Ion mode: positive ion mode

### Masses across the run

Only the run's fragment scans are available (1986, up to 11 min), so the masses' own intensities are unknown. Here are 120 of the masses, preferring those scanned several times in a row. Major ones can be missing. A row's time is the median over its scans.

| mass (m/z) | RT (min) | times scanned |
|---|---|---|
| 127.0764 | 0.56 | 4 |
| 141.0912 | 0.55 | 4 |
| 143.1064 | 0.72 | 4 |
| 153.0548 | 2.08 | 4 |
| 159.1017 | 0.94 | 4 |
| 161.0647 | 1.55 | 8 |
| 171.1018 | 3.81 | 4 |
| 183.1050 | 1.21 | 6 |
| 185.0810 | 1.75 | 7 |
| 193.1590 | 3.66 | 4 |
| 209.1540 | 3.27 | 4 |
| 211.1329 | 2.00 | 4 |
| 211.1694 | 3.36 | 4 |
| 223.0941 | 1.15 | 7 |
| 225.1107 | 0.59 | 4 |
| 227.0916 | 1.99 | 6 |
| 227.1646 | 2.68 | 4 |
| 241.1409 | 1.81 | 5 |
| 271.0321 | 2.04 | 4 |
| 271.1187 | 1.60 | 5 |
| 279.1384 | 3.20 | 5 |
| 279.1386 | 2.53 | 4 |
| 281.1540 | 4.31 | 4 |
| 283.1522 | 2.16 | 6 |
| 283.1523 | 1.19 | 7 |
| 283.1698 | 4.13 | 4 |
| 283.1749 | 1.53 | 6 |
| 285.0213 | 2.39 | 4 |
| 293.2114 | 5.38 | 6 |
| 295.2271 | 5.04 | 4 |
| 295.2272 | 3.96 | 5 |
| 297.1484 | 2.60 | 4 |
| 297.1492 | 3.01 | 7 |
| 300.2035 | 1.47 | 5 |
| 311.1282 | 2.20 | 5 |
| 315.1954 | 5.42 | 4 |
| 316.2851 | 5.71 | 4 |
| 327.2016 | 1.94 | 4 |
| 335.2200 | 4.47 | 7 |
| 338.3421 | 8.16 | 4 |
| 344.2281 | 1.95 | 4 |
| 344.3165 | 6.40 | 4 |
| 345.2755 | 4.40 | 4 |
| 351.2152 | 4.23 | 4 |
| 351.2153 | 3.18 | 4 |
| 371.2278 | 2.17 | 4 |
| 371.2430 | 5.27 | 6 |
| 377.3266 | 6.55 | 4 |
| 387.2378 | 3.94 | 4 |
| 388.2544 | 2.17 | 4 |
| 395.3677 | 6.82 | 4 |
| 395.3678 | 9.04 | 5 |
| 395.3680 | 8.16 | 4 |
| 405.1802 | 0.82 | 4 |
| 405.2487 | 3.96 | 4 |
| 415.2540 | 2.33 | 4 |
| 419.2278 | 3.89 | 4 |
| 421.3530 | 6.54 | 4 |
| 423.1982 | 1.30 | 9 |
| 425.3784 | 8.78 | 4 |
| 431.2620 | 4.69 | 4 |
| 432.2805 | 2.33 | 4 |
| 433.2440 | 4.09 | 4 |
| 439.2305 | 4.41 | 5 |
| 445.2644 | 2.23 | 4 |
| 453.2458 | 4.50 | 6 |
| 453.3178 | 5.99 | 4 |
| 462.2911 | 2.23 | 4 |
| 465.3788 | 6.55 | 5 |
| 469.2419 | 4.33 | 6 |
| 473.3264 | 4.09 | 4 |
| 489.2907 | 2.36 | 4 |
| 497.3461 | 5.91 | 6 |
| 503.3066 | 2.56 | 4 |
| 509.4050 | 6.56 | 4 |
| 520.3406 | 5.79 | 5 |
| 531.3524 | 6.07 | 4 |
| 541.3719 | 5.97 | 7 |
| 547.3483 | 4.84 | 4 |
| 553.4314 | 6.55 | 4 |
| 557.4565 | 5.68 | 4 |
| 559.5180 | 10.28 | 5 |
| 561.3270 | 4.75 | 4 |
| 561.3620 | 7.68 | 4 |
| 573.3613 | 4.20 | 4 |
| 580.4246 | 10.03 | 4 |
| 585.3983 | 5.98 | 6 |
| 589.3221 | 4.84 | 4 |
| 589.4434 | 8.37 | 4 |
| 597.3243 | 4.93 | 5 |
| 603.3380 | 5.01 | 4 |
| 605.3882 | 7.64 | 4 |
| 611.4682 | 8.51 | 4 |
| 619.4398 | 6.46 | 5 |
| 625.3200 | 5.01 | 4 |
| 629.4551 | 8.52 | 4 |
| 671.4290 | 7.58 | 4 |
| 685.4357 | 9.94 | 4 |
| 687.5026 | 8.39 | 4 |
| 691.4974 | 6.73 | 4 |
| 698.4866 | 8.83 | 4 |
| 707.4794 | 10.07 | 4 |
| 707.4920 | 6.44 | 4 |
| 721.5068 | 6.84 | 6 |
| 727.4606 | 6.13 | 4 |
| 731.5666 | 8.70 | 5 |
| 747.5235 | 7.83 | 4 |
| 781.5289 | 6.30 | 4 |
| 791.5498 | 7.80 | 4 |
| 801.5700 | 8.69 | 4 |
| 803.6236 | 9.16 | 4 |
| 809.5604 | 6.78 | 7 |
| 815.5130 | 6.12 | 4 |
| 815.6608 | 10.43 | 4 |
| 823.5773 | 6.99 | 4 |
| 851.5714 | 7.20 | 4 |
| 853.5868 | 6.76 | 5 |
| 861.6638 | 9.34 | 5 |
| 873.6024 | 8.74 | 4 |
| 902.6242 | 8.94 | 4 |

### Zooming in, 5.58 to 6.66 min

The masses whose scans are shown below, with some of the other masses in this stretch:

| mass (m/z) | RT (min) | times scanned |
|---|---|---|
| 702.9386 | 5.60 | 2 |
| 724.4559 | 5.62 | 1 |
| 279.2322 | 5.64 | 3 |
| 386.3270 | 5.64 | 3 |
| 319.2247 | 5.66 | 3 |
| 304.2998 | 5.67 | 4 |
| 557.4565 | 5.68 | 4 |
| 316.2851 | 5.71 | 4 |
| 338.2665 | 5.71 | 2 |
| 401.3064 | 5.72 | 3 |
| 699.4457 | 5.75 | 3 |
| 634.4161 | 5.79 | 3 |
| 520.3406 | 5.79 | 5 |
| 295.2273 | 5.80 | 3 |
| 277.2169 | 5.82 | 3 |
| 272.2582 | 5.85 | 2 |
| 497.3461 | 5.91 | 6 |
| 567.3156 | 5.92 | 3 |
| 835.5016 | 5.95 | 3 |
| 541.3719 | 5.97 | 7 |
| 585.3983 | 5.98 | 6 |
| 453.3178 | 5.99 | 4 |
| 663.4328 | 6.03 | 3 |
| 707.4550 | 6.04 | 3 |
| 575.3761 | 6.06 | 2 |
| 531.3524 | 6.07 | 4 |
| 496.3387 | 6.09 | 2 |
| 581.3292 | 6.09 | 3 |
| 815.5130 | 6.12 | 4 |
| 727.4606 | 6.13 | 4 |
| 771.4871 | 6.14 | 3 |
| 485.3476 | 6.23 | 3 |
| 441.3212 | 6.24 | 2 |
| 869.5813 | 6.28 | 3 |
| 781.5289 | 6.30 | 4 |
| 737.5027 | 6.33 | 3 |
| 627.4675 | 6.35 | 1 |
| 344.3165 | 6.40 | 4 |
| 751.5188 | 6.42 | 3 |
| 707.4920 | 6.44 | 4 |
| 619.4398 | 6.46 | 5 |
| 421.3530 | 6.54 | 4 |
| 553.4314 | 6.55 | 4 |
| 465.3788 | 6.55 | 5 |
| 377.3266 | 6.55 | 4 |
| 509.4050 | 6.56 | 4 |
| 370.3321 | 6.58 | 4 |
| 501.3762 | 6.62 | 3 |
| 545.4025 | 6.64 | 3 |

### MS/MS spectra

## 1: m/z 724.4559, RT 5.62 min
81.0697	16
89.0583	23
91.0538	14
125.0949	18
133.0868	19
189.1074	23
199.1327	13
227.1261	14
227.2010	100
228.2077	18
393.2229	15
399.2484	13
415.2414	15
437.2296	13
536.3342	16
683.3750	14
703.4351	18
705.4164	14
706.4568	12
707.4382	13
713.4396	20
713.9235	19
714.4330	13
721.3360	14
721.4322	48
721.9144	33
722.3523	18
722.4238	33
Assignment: Small ions: 91.0538 C7H7+, 81.0697 C6H9+. No formula scored well. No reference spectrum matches.

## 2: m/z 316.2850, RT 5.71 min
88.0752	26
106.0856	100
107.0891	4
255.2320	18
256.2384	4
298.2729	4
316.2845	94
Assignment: Ion formula C18H38NO3+; adduct and structure open. Likely class: Fatty Acyls.
Assigned peaks:
- 88.0752: C4H10NO+
- 106.0856: C4H12NO2+
- 255.2320: C16H31O2+ (loss of C2H7NO)
- 316.2845: C18H38NO3+ (precursor)

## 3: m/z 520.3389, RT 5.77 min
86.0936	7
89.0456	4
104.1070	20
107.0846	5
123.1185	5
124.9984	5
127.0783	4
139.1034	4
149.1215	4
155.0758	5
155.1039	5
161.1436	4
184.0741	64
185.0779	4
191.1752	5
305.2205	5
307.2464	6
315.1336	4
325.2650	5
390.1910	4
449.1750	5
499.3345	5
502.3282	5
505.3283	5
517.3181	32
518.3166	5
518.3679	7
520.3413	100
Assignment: lysophosphatidylcholine; LPC 18:2; C26H50NO7P; [M+H]+.
Assigned peaks:
- 104.1070: C5H14NO+
- 107.0846: C8H11+
- 502.3282: C26H49NO6P+ (loss of H2O)
- 520.3413: C26H51NO7P+ (precursor)

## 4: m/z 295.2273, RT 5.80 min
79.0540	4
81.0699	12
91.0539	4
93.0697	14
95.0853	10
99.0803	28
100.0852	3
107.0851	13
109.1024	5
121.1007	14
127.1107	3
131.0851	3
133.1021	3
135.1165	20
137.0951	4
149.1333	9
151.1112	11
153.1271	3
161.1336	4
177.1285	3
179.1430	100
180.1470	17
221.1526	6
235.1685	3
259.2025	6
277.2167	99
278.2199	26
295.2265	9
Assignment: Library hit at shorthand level: FA 18:3;O | C18H30O3 | [M+H]+.
Assigned peaks:
- 81.0699: C6H9+
- 91.0539: C7H7+
- 93.0697: C7H9+
- 95.0853: C7H11+
- 99.0803: C6H11O+ (loss of C12H20O2)
- 107.0851: C8H11+ (loss of C10H20O3)
- 121.1007: C9H13+ (loss of C9H18O3)
- 131.0851: C10H11+
- 135.1165: C10H15+ (loss of C8H16O3)
- 137.0951: C9H13O+ (loss of C9H18O2)
- 151.1112: C10H15O+ (loss of C8H16O2)
- 153.1271: C10H17O+ (loss of C8H14O2)
- 179.1430: C12H19O+ (loss of C6H12O2)
- 221.1526: C14H21O2+ (loss of C4H10O)
- 235.1685: C15H23O2+ (loss of C3H8O)
- 277.2167: C18H29O2+ (loss of H2O)
- 295.2265: C18H31O3+ (precursor)

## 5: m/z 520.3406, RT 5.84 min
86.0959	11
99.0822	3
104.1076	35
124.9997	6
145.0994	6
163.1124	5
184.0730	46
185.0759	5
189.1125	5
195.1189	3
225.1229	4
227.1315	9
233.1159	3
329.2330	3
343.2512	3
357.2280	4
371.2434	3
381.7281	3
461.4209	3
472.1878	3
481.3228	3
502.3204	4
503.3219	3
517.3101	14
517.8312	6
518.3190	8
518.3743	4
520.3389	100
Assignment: Level 3: LPC 18:2 | C26H50NO7P | [M+H]+.
Assigned peaks:
- 86.0959: C5H12N+
- 104.1076: C5H14NO+
- 124.9997: C2H6O4P+
- 184.0730: C5H15NO4P+
- 189.1125: C9H17O4+
- 233.1159: C14H17O3+
- 520.3389: C26H51NO7P+ (precursor)

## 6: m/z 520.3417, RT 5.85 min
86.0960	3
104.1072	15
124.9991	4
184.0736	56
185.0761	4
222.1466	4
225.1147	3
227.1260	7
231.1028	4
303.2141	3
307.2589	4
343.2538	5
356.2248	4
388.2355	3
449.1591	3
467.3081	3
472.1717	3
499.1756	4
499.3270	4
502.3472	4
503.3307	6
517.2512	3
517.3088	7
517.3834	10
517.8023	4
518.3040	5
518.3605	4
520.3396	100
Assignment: LPC 18:2, C26H50NO7P, [M+H]+; lysophosphatidylcholine by its class-specific fragments.
Assigned peaks:
- 86.0960: C5H12N+
- 104.1072: C5H14NO+
- 124.9991: C2H6O4P+
- 184.0736: C5H15NO4P+
- 520.3396: C26H51NO7P+ (precursor)

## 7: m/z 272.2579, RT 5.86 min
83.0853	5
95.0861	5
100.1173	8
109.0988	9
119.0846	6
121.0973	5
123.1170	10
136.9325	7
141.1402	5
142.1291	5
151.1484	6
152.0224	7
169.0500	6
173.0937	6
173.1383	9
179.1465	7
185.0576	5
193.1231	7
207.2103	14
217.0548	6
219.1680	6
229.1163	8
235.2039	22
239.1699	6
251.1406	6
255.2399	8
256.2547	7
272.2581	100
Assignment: Best ion formula, uncertain: C16H34NO2+.

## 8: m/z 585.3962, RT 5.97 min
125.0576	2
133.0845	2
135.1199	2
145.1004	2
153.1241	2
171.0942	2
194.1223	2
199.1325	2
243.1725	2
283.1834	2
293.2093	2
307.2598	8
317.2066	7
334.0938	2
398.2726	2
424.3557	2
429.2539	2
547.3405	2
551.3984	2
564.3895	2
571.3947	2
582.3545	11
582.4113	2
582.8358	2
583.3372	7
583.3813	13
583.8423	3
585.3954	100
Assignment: Small ions: 145.1004 C11H13+. No formula scored well. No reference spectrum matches.

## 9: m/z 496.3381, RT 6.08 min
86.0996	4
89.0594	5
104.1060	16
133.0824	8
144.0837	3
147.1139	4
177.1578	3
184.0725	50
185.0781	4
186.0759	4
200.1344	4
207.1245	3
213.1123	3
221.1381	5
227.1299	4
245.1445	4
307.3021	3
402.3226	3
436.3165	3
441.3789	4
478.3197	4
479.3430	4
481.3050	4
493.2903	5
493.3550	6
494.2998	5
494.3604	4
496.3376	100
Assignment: [M+H]+ of LPC 16:0, C24H50NO7P (rule-based lipid annotation).
Assigned peaks:
- 104.1060: C5H14NO+
- 184.0725: C5H15NO4P+
- 213.1123: C11H17O4+
- 436.3165: C22H47NO5P+ (loss of C2H4O2)
- 496.3376: C24H51NO7P+ (precursor)

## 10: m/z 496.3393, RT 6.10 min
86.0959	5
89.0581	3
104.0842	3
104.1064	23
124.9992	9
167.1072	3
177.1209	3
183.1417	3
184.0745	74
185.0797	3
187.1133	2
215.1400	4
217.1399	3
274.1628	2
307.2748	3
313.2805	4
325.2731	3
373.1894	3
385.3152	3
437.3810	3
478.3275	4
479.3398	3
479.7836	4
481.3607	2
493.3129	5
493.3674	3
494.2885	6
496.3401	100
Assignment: Ion formula C24H51NO7P+; adduct and structure open. Likely class: Glycerophospholipids.
Assigned peaks:
- 86.0959: C5H12N+
- 104.1064: C5H14NO+
- 124.9992: C2H6O4P+
- 167.1072: C10H15O2+
- 478.3275: C24H49NO6P+ (loss of H2O)
- 496.3401: C24H51NO7P+ (precursor)

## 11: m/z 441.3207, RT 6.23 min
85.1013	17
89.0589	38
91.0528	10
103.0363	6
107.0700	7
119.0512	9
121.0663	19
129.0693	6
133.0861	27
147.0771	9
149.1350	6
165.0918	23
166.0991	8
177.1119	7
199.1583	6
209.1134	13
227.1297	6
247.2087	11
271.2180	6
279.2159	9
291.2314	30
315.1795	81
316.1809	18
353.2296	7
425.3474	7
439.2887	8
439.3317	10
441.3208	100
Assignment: C25H45O6+; most likely C25H44O6 as [M+H]+. No structure assigned.
Assigned peaks:
- 85.1013: C6H13+
- 107.0700: C4H11O3+
- 129.0693: C10H9+
- 166.0991: C10H14O2+•
- 279.2159: C14H31O5+ (loss of C11H14O)
- 291.2314: C19H31O2+ (loss of C6H14O4)
- 315.1795: C16H27O6+ (loss of C9H18)
- 441.3208: C25H45O6+ (precursor)
Possible structures for C25H44O6 [M+H]+ (probability):
- CCCCCCC(C)(C)c1ccc(OCCOCCOCCOCCOCCO)cc1, p=0.23
- CCCCCCCCCc1ccc(OCCOCCOCCOCCOCCO)cc1, p=0.22
- other, p=0.55

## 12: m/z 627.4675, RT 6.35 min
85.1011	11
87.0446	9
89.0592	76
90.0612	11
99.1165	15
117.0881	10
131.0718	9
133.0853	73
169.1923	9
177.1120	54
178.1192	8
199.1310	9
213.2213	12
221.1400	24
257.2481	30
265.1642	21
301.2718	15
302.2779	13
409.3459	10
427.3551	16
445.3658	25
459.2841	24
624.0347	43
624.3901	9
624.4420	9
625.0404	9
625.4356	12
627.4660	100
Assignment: C32H67O11+; most likely C32H66O11 as [M+H]+. No structure assigned.
Assigned peaks:
- 85.1011: C6H13+
- 87.0446: C4H7O2+
- 89.0592: C4H9O2+
- 99.1165: C7H15+
- 133.0853: C6H13O3+
- 177.1120: C8H17O4+
- 213.2213: C14H29O+
- 257.2481: C16H33O2+
- 265.1642: C12H25O6+
- 301.2718: C18H37O3+
- 627.4660: C32H67O11+ (precursor)
Possible structures for C32H66O11 [M+H]+ (probability):
- CCCCCCCCCCCCOCCOCCOCCOCCOCCOCCOCCOCCOCCOCCO, p=0.43
- other, p=0.57

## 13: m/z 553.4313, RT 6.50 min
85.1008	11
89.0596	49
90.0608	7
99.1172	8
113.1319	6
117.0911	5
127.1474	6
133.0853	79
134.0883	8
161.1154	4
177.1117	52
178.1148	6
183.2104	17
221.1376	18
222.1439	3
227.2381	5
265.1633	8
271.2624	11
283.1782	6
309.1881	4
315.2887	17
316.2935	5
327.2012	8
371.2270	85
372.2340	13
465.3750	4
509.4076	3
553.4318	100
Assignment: C29H61O9+; most likely C29H60O9 as [M+H]+. No structure assigned. Likely class: Organooxygen compounds.
Assigned peaks:
- 85.1008: C6H13+
- 89.0596: C4H9O2+
- 99.1172: C7H15+
- 113.1319: C8H17+
- 117.0911: C6H13O2+
- 127.1474: C9H19+
- 133.0853: C6H13O3+
- 177.1117: C8H17O4+
- 183.2104: C13H27+
- 221.1376: C10H21O5+
- 265.1633: C12H25O6+
- 271.2624: C17H35O2+
- 315.2887: C19H39O3+
- 327.2012: C14H31O8+
- 371.2270: C16H35O9+ (loss of C13H26)
- 553.4318: C29H61O9+ (precursor)
Possible structures for C29H60O9 [M+H]+ (probability):
- CCCCCCCCCCCCCOCCOCCOCCOCCOCCOCCOCCOCCO, p=0.36
- CC(C)CCCCCCCCCCOCCOCCOCCOCCOCCOCCOCCOCCO, p=0.05
- other, p=0.59

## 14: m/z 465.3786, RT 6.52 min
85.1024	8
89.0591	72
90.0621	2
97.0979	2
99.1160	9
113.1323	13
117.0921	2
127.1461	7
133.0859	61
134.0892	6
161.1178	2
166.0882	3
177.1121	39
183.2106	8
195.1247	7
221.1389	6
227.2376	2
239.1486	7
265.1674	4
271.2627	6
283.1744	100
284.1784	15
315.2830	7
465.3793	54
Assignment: C25H53O7+; most likely C25H52O7 as [M+H]+. No structure assigned.
Assigned peaks:
- 99.1160: C7H15+
- 113.1323: C8H17+
- 183.2106: C13H27+
- 239.1486: C10H23O6+
- 271.2627: C17H35O2+ (loss of C8H18O5)
- 283.1744: C12H27O7+ (loss of C13H26)
- 465.3793: C25H53O7+ (precursor)
Possible structures for C25H52O7 [M+H]+ (probability):
- CCCCCCCCCCCCCOCCOCCOCCOCCOCCOCCO, p=0.34
- CC(C)CCCCCCCCCCOCCOCCOCCOCCOCCOCCO, p=0.13
- other, p=0.53

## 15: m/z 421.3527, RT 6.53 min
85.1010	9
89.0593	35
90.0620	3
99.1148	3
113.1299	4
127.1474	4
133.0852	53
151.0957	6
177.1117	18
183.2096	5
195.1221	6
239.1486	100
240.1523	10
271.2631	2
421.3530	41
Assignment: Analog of Laureth-5 (CCCCCCCCCCCCOCCOCCOCCOCCOCCO); mass difference +14.0157, +CH2. That gives C23H48O6 ([M+H]+). Reads as one more CH2 (methylated form or homolog). The link is tentative.
Assigned peaks:
- 85.1010: C6H13+
- 127.1474: C9H19+
- 151.0957: C6H15O4+
- 183.2096: C13H27+
- 195.1221: C8H19O5+
- 239.1486: C10H23O6+ (loss of C13H26)
- 421.3530: C23H49O6+ (precursor)

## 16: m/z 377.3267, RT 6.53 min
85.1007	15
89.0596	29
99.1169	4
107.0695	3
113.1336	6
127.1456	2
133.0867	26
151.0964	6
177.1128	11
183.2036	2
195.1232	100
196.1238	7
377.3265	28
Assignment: C21H45O5+; most likely C21H44O5 as [M+H]+. No structure assigned.
Assigned peaks:
- 85.1007: C6H13+
- 151.0964: C6H15O4+
- 195.1232: C8H19O5+ (loss of C13H26)
- 377.3265: C21H45O5+ (precursor)
Possible structures for C21H44O5 [M+H]+ (probability):
- 2-[2-[2-(2-tridecoxyethoxy)ethoxy]ethoxy]ethanol, CCCCCCCCCCCCCOCCOCCOCCOCCO, p=0.43
- 2-[2-[2-[2-(11-methyldodecoxy)ethoxy]ethoxy]ethoxy]ethanol, CC(C)CCCCCCCCCCOCCOCCOCCOCCO, p=0.05
- other, p=0.52

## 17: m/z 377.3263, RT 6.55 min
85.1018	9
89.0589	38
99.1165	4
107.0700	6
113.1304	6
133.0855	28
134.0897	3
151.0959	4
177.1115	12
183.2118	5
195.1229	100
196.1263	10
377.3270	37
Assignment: C21H45O5+; most likely C21H44O5 as [M+H]+. No structure assigned.
Assigned peaks:
- 85.1018: C6H13+
- 99.1165: C7H15+
- 107.0700: C4H11O3+
- 195.1229: C8H19O5+ (loss of C13H26)
- 377.3270: C21H45O5+ (precursor)
Possible structures for C21H44O5 [M+H]+ (probability):
- 2-[2-[2-(2-tridecoxyethoxy)ethoxy]ethoxy]ethanol, CCCCCCCCCCCCCOCCOCCOCCOCCO, p=0.43
- 2-[2-[2-[2-(11-methyldodecoxy)ethoxy]ethoxy]ethoxy]ethanol, CC(C)CCCCCCCCCCOCCOCCOCCOCCO, p=0.05
- other, p=0.52

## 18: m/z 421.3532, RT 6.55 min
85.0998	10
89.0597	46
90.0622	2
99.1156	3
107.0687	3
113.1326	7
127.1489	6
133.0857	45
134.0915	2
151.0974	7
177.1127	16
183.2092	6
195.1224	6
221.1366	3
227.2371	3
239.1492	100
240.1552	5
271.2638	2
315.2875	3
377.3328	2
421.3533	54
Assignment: C23H49O6+; most likely C23H48O6 as [M+H]+. No structure assigned. Likely class: Organooxygen compounds.
Assigned peaks:
- 113.1326: C8H17+
- 195.1224: C8H19O5+
- 239.1492: C10H23O6+ (loss of C13H26)
- 421.3533: C23H49O6+ (precursor)
Possible structures for C23H48O6 [M+H]+ (probability):
- 2-[2-[2-[2-(2-tridecoxyethoxy)ethoxy]ethoxy]ethoxy]ethanol, CCCCCCCCCCCCCOCCOCCOCCOCCOCCO, p=0.46
- CC(C)CC(C)CC(C)CC(C)COCCOCCOCCOCCOCCO, p=0.04
- CC(C)CC(C)CCCC(C)CCOCCOCCOCCOCCOCCO, p=0.03
- other, p=0.47

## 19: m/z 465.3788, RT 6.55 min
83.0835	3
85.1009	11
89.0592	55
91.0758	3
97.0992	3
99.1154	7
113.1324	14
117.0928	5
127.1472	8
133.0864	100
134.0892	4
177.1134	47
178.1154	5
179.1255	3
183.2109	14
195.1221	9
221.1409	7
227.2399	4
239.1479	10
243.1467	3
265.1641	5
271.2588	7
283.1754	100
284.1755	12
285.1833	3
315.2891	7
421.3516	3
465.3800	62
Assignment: C25H53O7+; most likely C25H52O7 as [M+H]+. No structure assigned.
Assigned peaks:
- 85.1009: C6H13+
- 113.1324: C8H17+
- 127.1472: C9H19+
- 183.2109: C13H27+
- 195.1221: C8H19O5+
- 239.1479: C10H23O6+
- 265.1641: C12H25O6+
- 283.1754: C12H27O7+ (loss of C13H26)
- 315.2891: C19H39O3+ (loss of C6H14O4)
- 465.3800: C25H53O7+ (precursor)
Possible structures for C25H52O7 [M+H]+ (probability):
- CCCCCCCCCCCCCOCCOCCOCCOCCOCCOCCO, p=0.34
- CC(C)CCCCCCCCCCOCCOCCOCCOCCOCCOCCO, p=0.13
- other, p=0.53

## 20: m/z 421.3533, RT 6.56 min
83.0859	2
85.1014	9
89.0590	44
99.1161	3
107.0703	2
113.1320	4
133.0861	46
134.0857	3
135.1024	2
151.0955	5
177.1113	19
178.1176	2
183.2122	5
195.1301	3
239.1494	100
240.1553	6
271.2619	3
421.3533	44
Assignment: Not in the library, but it fragments like Laureth-5 (CCCCCCCCCCCCOCCOCCOCCOCCOCCO) offset by +14.0157 = +CH2. Formula C23H48O6, [M+H]+. Likely change: one more CH2 (methylated form or homolog). The scaffold is a hypothesis.
Assigned peaks:
- 85.1014: C6H13+
- 99.1161: C7H15+
- 113.1320: C8H17+
- 151.0955: C6H15O4+
- 239.1494: C10H23O6+ (loss of C13H26)
- 421.3533: C23H49O6+ (precursor)

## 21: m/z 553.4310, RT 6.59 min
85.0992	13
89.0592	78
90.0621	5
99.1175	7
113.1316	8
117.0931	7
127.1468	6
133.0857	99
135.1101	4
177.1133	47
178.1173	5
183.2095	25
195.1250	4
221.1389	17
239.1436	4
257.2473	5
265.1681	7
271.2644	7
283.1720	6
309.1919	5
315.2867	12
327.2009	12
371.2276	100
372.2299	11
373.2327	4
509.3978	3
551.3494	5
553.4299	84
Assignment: C29H61O9+; most likely C29H60O9 as [M+H]+. No structure assigned. Likely class: Organooxygen compounds.
Assigned peaks:
- 89.0592: C4H9O2+
- 99.1175: C7H15+
- 113.1316: C8H17+
- 133.0857: C6H13O3+
- 183.2095: C13H27+
- 221.1389: C10H21O5+
- 239.1436: C17H19O+
- 257.2473: C16H33O2+
- 327.2009: C14H31O8+
- 371.2276: C16H35O9+ (loss of C13H26)
- 553.4299: C29H61O9+ (precursor)
Possible structures for C29H60O9 [M+H]+ (probability):
- CCCCCCCCCCCCCOCCOCCOCCOCCOCCOCCOCCOCCO, p=0.36
- CC(C)CCCCCCCCCCOCCOCCOCCOCCOCCOCCOCCOCCO, p=0.05
- other, p=0.59

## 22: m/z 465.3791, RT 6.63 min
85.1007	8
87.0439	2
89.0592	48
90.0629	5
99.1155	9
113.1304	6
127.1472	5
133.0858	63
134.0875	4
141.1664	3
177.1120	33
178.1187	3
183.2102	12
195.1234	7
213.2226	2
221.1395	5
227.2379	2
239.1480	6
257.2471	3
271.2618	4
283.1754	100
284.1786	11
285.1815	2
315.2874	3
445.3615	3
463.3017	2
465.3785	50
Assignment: C25H53O7+; most likely C25H52O7 as [M+H]+. No structure assigned.
Assigned peaks:
- 85.1007: C6H13+
- 127.1472: C9H19+
- 183.2102: C13H27+
- 239.1480: C10H23O6+
- 271.2618: C17H35O2+ (loss of C8H18O5)
- 283.1754: C12H27O7+ (loss of C13H26)
- 465.3785: C25H53O7+ (precursor)
Possible structures for C25H52O7 [M+H]+ (probability):
- CCCCCCCCCCCCCOCCOCCOCCOCCOCCOCCO, p=0.34
- CC(C)CCCCCCCCCCOCCOCCOCCOCCOCCOCCO, p=0.13
- other, p=0.53

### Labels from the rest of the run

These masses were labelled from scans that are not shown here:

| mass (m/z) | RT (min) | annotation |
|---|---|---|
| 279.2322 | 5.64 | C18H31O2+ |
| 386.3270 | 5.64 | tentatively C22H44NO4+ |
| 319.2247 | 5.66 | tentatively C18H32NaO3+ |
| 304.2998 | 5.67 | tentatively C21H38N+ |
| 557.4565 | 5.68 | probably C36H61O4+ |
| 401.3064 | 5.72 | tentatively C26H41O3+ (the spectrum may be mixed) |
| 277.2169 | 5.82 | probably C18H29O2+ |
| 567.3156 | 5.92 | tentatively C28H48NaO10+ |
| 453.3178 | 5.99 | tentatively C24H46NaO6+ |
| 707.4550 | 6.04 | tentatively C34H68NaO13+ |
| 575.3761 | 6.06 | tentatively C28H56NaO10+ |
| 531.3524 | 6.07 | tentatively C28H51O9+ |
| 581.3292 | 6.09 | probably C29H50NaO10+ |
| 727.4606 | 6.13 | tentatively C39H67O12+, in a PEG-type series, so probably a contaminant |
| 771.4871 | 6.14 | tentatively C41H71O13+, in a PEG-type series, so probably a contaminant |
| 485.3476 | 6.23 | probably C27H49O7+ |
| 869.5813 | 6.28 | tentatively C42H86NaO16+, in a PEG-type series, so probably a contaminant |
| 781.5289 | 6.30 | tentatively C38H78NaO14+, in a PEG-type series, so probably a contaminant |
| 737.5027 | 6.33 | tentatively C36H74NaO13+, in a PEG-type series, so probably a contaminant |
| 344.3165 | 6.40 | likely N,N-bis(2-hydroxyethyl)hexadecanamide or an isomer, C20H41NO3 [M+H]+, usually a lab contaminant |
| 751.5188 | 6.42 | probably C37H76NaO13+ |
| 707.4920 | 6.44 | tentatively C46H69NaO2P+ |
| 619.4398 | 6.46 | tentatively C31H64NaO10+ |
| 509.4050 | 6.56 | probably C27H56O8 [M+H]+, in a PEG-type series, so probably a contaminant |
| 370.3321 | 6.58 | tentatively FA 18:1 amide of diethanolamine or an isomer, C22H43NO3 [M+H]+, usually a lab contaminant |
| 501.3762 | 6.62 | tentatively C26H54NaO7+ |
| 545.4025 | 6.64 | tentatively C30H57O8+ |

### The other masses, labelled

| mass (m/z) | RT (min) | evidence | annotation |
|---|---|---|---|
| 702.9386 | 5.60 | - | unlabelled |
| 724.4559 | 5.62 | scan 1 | unlabelled |
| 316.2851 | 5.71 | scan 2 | C18H38NO3+ |
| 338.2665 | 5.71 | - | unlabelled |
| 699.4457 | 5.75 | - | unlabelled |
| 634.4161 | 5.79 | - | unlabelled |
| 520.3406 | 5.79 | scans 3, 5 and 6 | LPC 18:2, C26H50NO7P [M+H]+ |
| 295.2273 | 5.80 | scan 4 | putatively FA 18:3;O, C18H30O3 [M+H]+ |
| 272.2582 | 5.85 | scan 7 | tentatively C16H34NO2+ |
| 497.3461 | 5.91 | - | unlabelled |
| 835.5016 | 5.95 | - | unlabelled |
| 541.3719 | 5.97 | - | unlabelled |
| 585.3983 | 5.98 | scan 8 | unlabelled |
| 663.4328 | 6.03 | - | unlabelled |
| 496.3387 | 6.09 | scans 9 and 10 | LPC 16:0, C24H50NO7P [M+H]+ |
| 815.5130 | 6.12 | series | likely a PEG-type polymer or detergent, in a series 44.026 Da apart in neutral mass |
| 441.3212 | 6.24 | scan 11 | probably C25H44O6 [M+H]+ |
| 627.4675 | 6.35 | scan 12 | probably C32H66O11 [M+H]+ |
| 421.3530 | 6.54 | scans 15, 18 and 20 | probably C23H48O6 [M+H]+, in a PEG-type series, so probably a contaminant |
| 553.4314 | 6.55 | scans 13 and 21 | probably C29H60O9 [M+H]+, in a PEG-type series, so probably a contaminant |
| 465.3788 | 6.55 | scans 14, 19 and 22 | probably C25H52O7 [M+H]+, in a PEG-type series, so probably a contaminant |
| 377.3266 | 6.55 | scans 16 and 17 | probably C21H44O5 [M+H]+, in a PEG-type series, so probably a contaminant |